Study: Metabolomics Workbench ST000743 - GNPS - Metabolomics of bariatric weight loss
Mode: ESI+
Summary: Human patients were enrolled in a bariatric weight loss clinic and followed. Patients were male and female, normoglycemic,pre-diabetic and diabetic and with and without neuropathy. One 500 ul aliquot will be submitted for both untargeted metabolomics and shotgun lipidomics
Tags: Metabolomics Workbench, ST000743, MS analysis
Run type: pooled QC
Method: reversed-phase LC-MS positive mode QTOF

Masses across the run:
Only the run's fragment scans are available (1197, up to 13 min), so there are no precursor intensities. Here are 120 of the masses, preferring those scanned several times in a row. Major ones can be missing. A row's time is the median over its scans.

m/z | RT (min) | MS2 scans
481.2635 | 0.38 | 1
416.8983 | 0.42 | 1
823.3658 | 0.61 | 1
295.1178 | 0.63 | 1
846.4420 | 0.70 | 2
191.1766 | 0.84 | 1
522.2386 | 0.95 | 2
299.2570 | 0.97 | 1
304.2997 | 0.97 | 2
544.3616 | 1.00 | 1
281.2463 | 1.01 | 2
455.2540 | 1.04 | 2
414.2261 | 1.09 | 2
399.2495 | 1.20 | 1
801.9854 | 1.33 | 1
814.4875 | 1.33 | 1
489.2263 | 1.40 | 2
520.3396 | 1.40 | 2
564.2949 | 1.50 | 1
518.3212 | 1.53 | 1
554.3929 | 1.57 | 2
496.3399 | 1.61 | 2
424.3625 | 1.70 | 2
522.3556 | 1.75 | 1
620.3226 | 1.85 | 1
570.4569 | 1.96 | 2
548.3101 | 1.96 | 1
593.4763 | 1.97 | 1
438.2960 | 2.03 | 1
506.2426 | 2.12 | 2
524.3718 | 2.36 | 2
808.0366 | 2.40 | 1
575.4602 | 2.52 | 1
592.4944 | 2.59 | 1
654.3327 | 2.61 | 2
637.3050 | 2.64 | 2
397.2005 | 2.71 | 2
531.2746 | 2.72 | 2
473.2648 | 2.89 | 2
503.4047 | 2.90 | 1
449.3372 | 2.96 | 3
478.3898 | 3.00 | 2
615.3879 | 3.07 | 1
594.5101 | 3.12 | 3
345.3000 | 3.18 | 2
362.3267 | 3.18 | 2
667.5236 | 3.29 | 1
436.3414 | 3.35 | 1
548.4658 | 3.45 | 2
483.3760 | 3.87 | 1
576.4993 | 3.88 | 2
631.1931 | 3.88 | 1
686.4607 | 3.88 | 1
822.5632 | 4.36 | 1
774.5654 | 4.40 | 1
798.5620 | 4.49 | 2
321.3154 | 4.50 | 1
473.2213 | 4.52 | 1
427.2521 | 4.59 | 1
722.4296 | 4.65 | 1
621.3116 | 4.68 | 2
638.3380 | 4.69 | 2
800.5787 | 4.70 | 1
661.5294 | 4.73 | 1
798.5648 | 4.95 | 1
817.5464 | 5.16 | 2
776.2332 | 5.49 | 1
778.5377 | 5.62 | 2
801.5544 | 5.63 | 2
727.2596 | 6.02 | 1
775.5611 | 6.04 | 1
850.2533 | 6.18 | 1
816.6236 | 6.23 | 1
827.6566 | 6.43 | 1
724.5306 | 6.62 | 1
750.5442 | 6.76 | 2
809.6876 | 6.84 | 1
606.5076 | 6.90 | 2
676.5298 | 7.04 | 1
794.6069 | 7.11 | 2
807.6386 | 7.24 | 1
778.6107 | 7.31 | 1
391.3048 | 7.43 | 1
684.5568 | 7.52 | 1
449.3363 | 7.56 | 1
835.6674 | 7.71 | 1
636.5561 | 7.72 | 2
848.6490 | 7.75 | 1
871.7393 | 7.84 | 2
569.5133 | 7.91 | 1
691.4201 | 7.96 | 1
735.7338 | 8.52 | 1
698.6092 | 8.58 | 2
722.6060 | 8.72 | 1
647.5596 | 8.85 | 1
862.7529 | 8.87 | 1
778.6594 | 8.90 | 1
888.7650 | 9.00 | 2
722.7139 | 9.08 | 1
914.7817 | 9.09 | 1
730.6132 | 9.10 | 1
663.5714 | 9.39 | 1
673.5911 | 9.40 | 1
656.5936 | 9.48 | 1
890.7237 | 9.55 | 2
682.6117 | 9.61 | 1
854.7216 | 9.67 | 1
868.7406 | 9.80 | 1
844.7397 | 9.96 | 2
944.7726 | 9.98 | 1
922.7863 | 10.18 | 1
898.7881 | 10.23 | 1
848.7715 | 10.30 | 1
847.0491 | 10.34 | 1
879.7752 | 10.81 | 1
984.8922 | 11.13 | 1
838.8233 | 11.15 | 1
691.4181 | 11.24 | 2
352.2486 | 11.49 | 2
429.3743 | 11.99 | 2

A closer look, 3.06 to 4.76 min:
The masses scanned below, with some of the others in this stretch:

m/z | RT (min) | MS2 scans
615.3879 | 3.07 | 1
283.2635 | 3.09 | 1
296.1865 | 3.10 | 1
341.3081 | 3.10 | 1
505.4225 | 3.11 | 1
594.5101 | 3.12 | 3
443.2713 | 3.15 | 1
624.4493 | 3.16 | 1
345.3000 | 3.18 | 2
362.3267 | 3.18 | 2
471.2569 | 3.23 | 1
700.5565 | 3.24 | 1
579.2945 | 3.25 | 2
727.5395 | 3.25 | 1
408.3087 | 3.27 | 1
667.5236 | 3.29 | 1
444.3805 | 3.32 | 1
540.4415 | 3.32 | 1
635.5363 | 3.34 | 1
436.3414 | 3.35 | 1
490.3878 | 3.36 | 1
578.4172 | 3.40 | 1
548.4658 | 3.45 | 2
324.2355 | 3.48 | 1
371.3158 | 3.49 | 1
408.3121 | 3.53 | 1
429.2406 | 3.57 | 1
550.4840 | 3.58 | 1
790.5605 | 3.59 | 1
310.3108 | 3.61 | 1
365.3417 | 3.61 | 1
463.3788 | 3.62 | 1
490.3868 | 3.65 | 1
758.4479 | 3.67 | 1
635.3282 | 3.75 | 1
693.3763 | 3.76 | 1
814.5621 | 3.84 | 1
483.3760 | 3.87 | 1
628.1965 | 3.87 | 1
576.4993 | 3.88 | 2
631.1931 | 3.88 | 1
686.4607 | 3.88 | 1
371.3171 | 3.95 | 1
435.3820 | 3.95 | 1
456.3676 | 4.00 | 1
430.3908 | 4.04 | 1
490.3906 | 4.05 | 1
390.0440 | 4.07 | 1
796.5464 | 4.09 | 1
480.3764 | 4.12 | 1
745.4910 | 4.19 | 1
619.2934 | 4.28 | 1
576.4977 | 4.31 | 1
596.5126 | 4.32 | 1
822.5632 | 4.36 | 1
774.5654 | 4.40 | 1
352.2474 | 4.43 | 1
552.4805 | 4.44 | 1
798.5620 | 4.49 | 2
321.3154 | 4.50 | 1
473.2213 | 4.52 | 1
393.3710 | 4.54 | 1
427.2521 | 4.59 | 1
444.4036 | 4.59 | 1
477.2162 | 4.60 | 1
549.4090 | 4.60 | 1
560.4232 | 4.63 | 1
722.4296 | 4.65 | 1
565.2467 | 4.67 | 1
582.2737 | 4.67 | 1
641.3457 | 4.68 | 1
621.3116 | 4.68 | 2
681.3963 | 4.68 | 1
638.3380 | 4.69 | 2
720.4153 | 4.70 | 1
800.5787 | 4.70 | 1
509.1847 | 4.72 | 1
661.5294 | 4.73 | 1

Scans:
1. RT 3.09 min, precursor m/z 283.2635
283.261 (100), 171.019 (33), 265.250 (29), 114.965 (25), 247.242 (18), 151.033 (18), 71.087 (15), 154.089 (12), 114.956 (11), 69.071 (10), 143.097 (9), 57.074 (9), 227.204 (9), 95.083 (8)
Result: Precursor loses 2 H2O to 247.242. Low-mass fragments fit 69.071 C5H9+. Formula: undetermined. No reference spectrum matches.

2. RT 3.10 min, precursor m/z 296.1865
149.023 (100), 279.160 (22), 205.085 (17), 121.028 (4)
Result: Likely Dibutyl phthalate, CCCCOC(=O)c1ccccc1C(=O)OCCCC or a close isomer (C16H22O4, [M+NH4]+). Likely class: Benzene and substituted derivatives.
Possible structures for C16H22O4 [M+NH4]+ (probability): Dibutyl phthalate, CCCCOC(=O)c1ccccc1C(=O)OCCCC, p=45%; Diisobutyl phthalate, CC(C)COC(=O)c1ccccc1C(=O)OCC(C)C, p=3%; none of these, p=52%
Peak assignments: 279.160 C16H23O4+ (NH3 lost); 149.023 C8H5O3+

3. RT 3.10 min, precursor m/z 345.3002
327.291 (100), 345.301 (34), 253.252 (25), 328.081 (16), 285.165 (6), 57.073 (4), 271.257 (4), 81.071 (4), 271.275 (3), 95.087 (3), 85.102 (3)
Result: Composition C20H41O4+; not identified further. This ion alone may not settle the call.

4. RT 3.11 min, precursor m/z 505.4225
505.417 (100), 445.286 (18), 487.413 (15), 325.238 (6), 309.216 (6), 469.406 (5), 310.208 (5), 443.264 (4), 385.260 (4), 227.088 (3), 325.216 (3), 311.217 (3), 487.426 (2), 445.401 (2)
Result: Precursor loses H2O to 487.413, C2H4O2 to 445.401. Formula: undetermined. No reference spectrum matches.

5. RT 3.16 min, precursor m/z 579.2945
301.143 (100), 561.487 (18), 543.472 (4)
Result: Likely Dibutyl phthalate, CCCCOC(=O)c1ccccc1C(=O)OCCCC or a close isomer (C16H22O4, [2M+Na]+). Likely class: Benzene and substituted derivatives. This ion alone may not settle the call.
Peak assignments: 301.143 C18H21O4+

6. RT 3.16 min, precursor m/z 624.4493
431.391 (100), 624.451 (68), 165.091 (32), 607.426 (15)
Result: Formula candidates: C32H66NO8S+ 0.10. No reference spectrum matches.

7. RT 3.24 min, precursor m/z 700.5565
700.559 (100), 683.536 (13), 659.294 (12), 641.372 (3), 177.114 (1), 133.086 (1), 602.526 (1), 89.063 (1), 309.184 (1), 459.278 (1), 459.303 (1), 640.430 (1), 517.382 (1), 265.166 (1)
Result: Ion formula probably C36H78NO11+.

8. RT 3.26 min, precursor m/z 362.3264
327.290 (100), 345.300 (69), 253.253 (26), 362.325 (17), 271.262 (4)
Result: Probably MG 17:0, C20H40O4, as [M+NH4]+.
Peak assignments: 362.325 C20H44NO4+ (precursor); 345.300 C20H41O4+ (NH3 lost); 327.290 C20H39O3+ (H2O + NH3 lost); 253.253 C17H33O+

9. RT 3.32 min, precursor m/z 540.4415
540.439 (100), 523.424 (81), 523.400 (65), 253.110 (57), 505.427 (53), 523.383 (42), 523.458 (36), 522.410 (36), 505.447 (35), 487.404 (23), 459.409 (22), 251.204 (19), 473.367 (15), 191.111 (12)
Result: Formula: undetermined. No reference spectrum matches.

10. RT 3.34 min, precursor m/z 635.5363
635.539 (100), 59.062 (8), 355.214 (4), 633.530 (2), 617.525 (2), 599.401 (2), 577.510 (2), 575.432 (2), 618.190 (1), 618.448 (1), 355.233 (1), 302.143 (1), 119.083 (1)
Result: Ion formula probably C38H71N2O5+. This ion alone may not settle the call.

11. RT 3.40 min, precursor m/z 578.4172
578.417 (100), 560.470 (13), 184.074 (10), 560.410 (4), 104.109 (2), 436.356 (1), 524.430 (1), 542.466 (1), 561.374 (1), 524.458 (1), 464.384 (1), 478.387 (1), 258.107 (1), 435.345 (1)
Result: Ion formula probably C30H61NO7P+.

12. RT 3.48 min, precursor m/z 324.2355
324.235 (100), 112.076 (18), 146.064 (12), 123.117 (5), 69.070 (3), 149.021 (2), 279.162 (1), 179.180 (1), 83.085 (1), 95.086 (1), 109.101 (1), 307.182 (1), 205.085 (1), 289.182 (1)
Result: Ion formula probably C19H34NOS+.
Peak assignments: 324.235 C19H34NOS+ (precursor); 179.180 C13H23+ (C6H11NOS lost); 146.064 C6H12NOS+ (C13H22 lost); 123.117 C9H15+; 112.076 C6H10NO+; 109.101 C8H13+; 95.086 C7H11+; 83.085 C6H11+; 69.070 C5H9+

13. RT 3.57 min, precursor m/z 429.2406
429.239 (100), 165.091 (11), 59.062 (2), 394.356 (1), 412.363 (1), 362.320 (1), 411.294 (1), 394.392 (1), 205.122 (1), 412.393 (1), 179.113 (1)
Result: C24H38KO4+; most likely C24H38O4 as [M+K]+. No structure assigned. Likely class: Benzene and substituted derivatives. This ion alone may not settle the call.
Peak assignments: 429.239 C24H38KO4+ (precursor); 205.122 C13H17O2+; 165.091 C10H13O2+

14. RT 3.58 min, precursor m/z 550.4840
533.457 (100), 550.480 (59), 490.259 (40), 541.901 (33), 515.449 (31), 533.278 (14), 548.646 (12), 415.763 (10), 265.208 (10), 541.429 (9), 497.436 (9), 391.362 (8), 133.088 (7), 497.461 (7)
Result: Ion formula probably C34H64NO4+.

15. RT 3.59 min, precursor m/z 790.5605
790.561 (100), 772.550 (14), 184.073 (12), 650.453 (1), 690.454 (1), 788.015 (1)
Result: Composition C42H81NO10P+; not identified further. Likely class: Glycerophospholipids.
Peak assignments: 790.561 C42H81NO10P+ (precursor); 772.550 C42H79NO9P+ (H2O lost); 184.073 C5H15NO4P+

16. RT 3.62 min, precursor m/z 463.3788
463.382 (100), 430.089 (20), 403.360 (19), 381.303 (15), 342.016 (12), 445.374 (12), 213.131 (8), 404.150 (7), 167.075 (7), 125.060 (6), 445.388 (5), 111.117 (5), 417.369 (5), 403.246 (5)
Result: Low-mass fragments fit 111.117 C8H15+. Formula: undetermined. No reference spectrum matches.

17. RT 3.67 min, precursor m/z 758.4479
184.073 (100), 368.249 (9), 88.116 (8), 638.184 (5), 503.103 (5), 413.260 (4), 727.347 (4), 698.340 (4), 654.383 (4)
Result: Formula candidates: C42H64NO11+ 0.24. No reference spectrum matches.

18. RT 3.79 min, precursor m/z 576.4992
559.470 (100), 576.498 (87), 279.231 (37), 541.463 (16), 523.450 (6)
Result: C36H66NO4+; most likely C36H62O4 as [M+NH4]+. No structure assigned. Likely class: Fatty Acyls.
Peak assignments: 576.498 C36H66NO4+ (precursor); 559.470 C36H63O4+ (NH3 lost); 541.463 C36H61O3+ (H2O + NH3 lost); 523.450 C36H59O2+ (2 H2O + NH3 lost); 279.231 C18H31O2+

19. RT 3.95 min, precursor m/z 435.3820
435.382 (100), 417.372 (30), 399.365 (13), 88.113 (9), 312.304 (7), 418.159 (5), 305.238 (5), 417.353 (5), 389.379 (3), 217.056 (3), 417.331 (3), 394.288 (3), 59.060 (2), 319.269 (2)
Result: Precursor loses H2O to 417.372. Low-mass fragments fit 88.113 C5H14N+, 59.060 C2H7N2+. Formula: undetermined. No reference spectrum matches.

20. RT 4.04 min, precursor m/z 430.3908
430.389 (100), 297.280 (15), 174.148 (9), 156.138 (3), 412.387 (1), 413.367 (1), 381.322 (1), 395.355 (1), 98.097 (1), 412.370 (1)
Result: C25H52NO4+; most likely C25H51NO4 as [M+H]+. No structure assigned. Likely class: Fatty Acyls.
Possible structures for C25H51NO4 [M+H]+ (probability): CCCCCCCCCCCCCCCC(=O)OC(C)CN(CC(C)O)CC(C)O (in silico), p=17%; none of these, p=83%
Peak assignments: 430.389 C25H52NO4+ (precursor); 297.280 C19H37O2+ (C6H15NO2 lost); 174.148 C9H20NO2+; 156.138 C9H18NO+; 98.097 C6H12N+

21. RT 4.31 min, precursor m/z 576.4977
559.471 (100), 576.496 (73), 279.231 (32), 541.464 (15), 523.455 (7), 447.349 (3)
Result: C36H66NO4+; most likely C36H62O4 as [M+NH4]+. No structure assigned. Likely class: Fatty Acyls.
Peak assignments: 576.496 C36H66NO4+ (precursor); 559.471 C36H63O4+ (NH3 lost); 541.464 C36H61O3+ (H2O + NH3 lost); 279.231 C18H31O2+

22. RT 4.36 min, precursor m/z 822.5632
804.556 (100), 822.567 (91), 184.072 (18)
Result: Probably PC 38:6;O, C46H80NO9P, as [M+H]+.
Peak assignments: 822.567 C46H81NO9P+ (precursor); 804.556 C46H79NO8P+ (H2O lost); 184.072 C5H15NO4P+

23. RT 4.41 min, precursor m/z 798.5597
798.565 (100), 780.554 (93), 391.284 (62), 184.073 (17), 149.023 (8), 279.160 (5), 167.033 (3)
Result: C44H81NO9P+; most likely C44H80NO9P as [M+H]+. No structure assigned.
Peak assignments: 798.565 C44H81NO9P+ (precursor); 780.554 C44H79NO8P+ (H2O lost); 391.284 C24H39O4+; 279.160 C16H23O4+; 184.073 C5H15NO4P+; 149.023 C8H5O3+

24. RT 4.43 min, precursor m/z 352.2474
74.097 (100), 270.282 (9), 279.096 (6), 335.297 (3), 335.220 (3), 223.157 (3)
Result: Low-mass fragments fit 74.097 C4H12N+. Formula candidates: C20H34NO4+ 0.47. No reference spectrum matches.

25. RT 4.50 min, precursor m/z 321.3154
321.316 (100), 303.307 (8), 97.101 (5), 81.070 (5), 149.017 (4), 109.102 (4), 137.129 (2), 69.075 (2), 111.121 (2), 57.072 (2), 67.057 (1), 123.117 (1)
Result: Composition C22H41O+; not identified further.

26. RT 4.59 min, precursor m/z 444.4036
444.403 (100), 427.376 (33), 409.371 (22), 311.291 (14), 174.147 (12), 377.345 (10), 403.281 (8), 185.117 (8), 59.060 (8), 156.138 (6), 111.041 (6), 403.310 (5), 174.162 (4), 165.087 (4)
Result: Precursor loses NH3 to 427.376. Low-mass fragments fit 59.060 C2H7N2+. Formula: undetermined. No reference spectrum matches.

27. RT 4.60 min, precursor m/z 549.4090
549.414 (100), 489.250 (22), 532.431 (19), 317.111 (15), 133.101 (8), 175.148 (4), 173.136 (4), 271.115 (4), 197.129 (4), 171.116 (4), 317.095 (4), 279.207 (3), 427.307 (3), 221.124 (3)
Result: Low-mass fragments fit 133.101 C10H13+. Formula: undetermined. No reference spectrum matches.

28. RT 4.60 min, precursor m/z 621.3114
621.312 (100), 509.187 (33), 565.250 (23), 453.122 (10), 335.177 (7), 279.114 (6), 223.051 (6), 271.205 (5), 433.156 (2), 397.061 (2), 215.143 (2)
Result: C33H51O7P2+; most likely C33H50O7P2 as [M+H]+. No structure assigned. Likely class: Benzene and substituted derivatives.
Peak assignments: 621.312 C33H51O7P2+ (precursor); 565.250 C29H43O7P2+ (C4H8 lost); 509.187 C25H35O7P2+ (C8H16 lost); 453.122 C21H27O7P2+ (C12H24 lost); 433.156 C19H31O7P2+ (C14H20 lost); 397.061 C17H19O7P2+; 335.177 C19H28O3P+; 279.114 C15H20O3P+; 271.205 C19H27O+; 223.051 C11H12O3P+; 215.143 C15H19O+

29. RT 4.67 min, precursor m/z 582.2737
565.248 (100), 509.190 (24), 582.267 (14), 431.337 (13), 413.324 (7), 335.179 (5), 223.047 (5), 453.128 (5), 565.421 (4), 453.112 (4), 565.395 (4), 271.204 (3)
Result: Ion formula probably C29H46NO7P2+.
Peak assignments: 565.248 C29H43O7P2+ (NH3 lost); 431.337 C27H45NO3+•; 335.179 C26H23+

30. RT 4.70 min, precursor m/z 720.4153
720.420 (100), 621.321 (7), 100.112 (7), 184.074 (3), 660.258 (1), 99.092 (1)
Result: Low-mass fragments fit 100.112 C6H14N+, 99.092 C5H11N2+. Formula: undetermined. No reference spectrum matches.

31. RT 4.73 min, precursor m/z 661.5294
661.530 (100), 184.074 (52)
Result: C36H74N2O6P+; most likely C36H73N2O6P as [M+H]+. No structure assigned. Likely class: Sphingolipids.
Peak assignments: 661.530 C36H74N2O6P+ (precursor); 184.074 C5H15NO4P+

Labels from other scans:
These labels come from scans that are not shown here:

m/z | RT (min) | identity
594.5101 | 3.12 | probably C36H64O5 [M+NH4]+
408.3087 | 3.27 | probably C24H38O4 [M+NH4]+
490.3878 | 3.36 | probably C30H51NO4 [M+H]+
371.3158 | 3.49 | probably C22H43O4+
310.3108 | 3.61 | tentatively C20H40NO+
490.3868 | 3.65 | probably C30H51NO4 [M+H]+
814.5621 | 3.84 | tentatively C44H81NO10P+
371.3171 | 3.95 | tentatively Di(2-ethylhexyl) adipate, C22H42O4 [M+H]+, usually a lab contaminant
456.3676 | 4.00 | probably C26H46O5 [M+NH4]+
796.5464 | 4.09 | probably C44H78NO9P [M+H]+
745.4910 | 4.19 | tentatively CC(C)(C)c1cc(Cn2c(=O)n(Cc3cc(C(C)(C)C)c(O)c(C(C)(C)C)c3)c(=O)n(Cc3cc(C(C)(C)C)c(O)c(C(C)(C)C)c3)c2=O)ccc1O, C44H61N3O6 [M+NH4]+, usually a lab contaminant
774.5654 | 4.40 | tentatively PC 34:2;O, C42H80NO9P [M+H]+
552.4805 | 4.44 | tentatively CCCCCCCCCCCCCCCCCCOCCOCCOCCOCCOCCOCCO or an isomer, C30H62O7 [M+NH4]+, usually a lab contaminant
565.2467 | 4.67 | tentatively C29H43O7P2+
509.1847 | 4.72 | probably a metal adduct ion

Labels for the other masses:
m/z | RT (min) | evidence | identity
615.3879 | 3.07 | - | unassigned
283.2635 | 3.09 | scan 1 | unassigned
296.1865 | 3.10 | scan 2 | likely Dibutyl phthalate or an isomer, C16H22O4 [M+NH4]+, usually a lab contaminant
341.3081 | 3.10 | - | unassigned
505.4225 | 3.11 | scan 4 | unassigned
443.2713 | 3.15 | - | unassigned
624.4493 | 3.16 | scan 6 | unassigned
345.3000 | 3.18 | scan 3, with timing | probably [M+H]+ of the molecule that gives 362.3267 (likely MG 17:0)
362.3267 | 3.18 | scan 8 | likely MG 17:0, C20H40O4 [M+NH4]+
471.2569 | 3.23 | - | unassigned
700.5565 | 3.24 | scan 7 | tentatively C36H78NO11+
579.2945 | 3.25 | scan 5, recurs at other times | likely Dibutyl phthalate or an isomer, C16H22O4 [2M+Na]+, usually a lab contaminant (perhaps background, or a peak's tail)
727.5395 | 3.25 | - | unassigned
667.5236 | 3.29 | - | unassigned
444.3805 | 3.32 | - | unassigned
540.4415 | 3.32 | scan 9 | unassigned
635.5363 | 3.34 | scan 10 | tentatively C38H71N2O5+
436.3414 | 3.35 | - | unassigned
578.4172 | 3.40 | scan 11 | tentatively C30H61NO7P+
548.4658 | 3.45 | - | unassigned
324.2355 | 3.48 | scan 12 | tentatively C19H34NOS+
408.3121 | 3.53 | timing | probably [M+NH4]+ of the molecule that gives 429.2406 (C24H38O4)
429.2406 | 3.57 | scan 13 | probably C24H38O4 [M+K]+
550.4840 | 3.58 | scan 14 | tentatively C34H64NO4+
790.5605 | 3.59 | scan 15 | C42H81NO10P+
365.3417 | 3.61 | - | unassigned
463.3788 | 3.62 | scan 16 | unassigned
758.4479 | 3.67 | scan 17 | unassigned
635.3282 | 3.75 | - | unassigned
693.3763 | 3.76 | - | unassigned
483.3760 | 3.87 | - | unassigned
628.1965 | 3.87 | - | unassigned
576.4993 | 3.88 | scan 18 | probably C36H62O4 [M+NH4]+
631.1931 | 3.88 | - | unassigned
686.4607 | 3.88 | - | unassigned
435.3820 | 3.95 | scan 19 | unassigned
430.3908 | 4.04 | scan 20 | probably C25H51NO4 [M+H]+
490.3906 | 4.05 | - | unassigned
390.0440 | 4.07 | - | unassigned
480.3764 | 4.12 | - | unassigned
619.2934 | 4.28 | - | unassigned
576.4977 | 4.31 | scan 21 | probably C36H62O4 [M+NH4]+
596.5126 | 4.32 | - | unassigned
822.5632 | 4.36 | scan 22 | likely PC 38:6;O, C46H80NO9P [M+H]+
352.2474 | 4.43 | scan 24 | unassigned
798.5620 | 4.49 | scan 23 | probably C44H80NO9P [M+H]+
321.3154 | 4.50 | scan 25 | probably C22H41O+
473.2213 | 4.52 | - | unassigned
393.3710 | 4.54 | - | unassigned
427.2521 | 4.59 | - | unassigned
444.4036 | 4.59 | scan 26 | unassigned
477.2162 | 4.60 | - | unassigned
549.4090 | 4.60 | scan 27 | unassigned
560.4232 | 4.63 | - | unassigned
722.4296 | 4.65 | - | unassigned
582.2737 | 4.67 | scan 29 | tentatively C29H46NO7P2+
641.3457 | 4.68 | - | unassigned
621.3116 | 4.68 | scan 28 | probably C33H50O7P2 [M+H]+
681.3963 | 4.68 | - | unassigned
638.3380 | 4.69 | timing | probably [M+NH4]+ of the molecule that gives 621.3116 (C33H50O7P2)
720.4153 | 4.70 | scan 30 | unassigned
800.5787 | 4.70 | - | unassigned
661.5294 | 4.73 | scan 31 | probably C36H73N2O6P [M+H]+

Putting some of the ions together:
- At 3.18 min, 2 masses probably come from one molecule, likely MG 17:0 (C20H40O4): 362.3267 [M+NH4]+ and 345.3000 [M+H]+.
- At 3.57 min, 2 masses probably come from one molecule, C24H38O4: 429.2406 [M+K]+ and 408.3121 [M+NH4]+.
- At 4.68 min, 2 masses probably come from one molecule, C33H50O7P2: 621.3116 [M+H]+ and 638.3380 [M+NH4]+.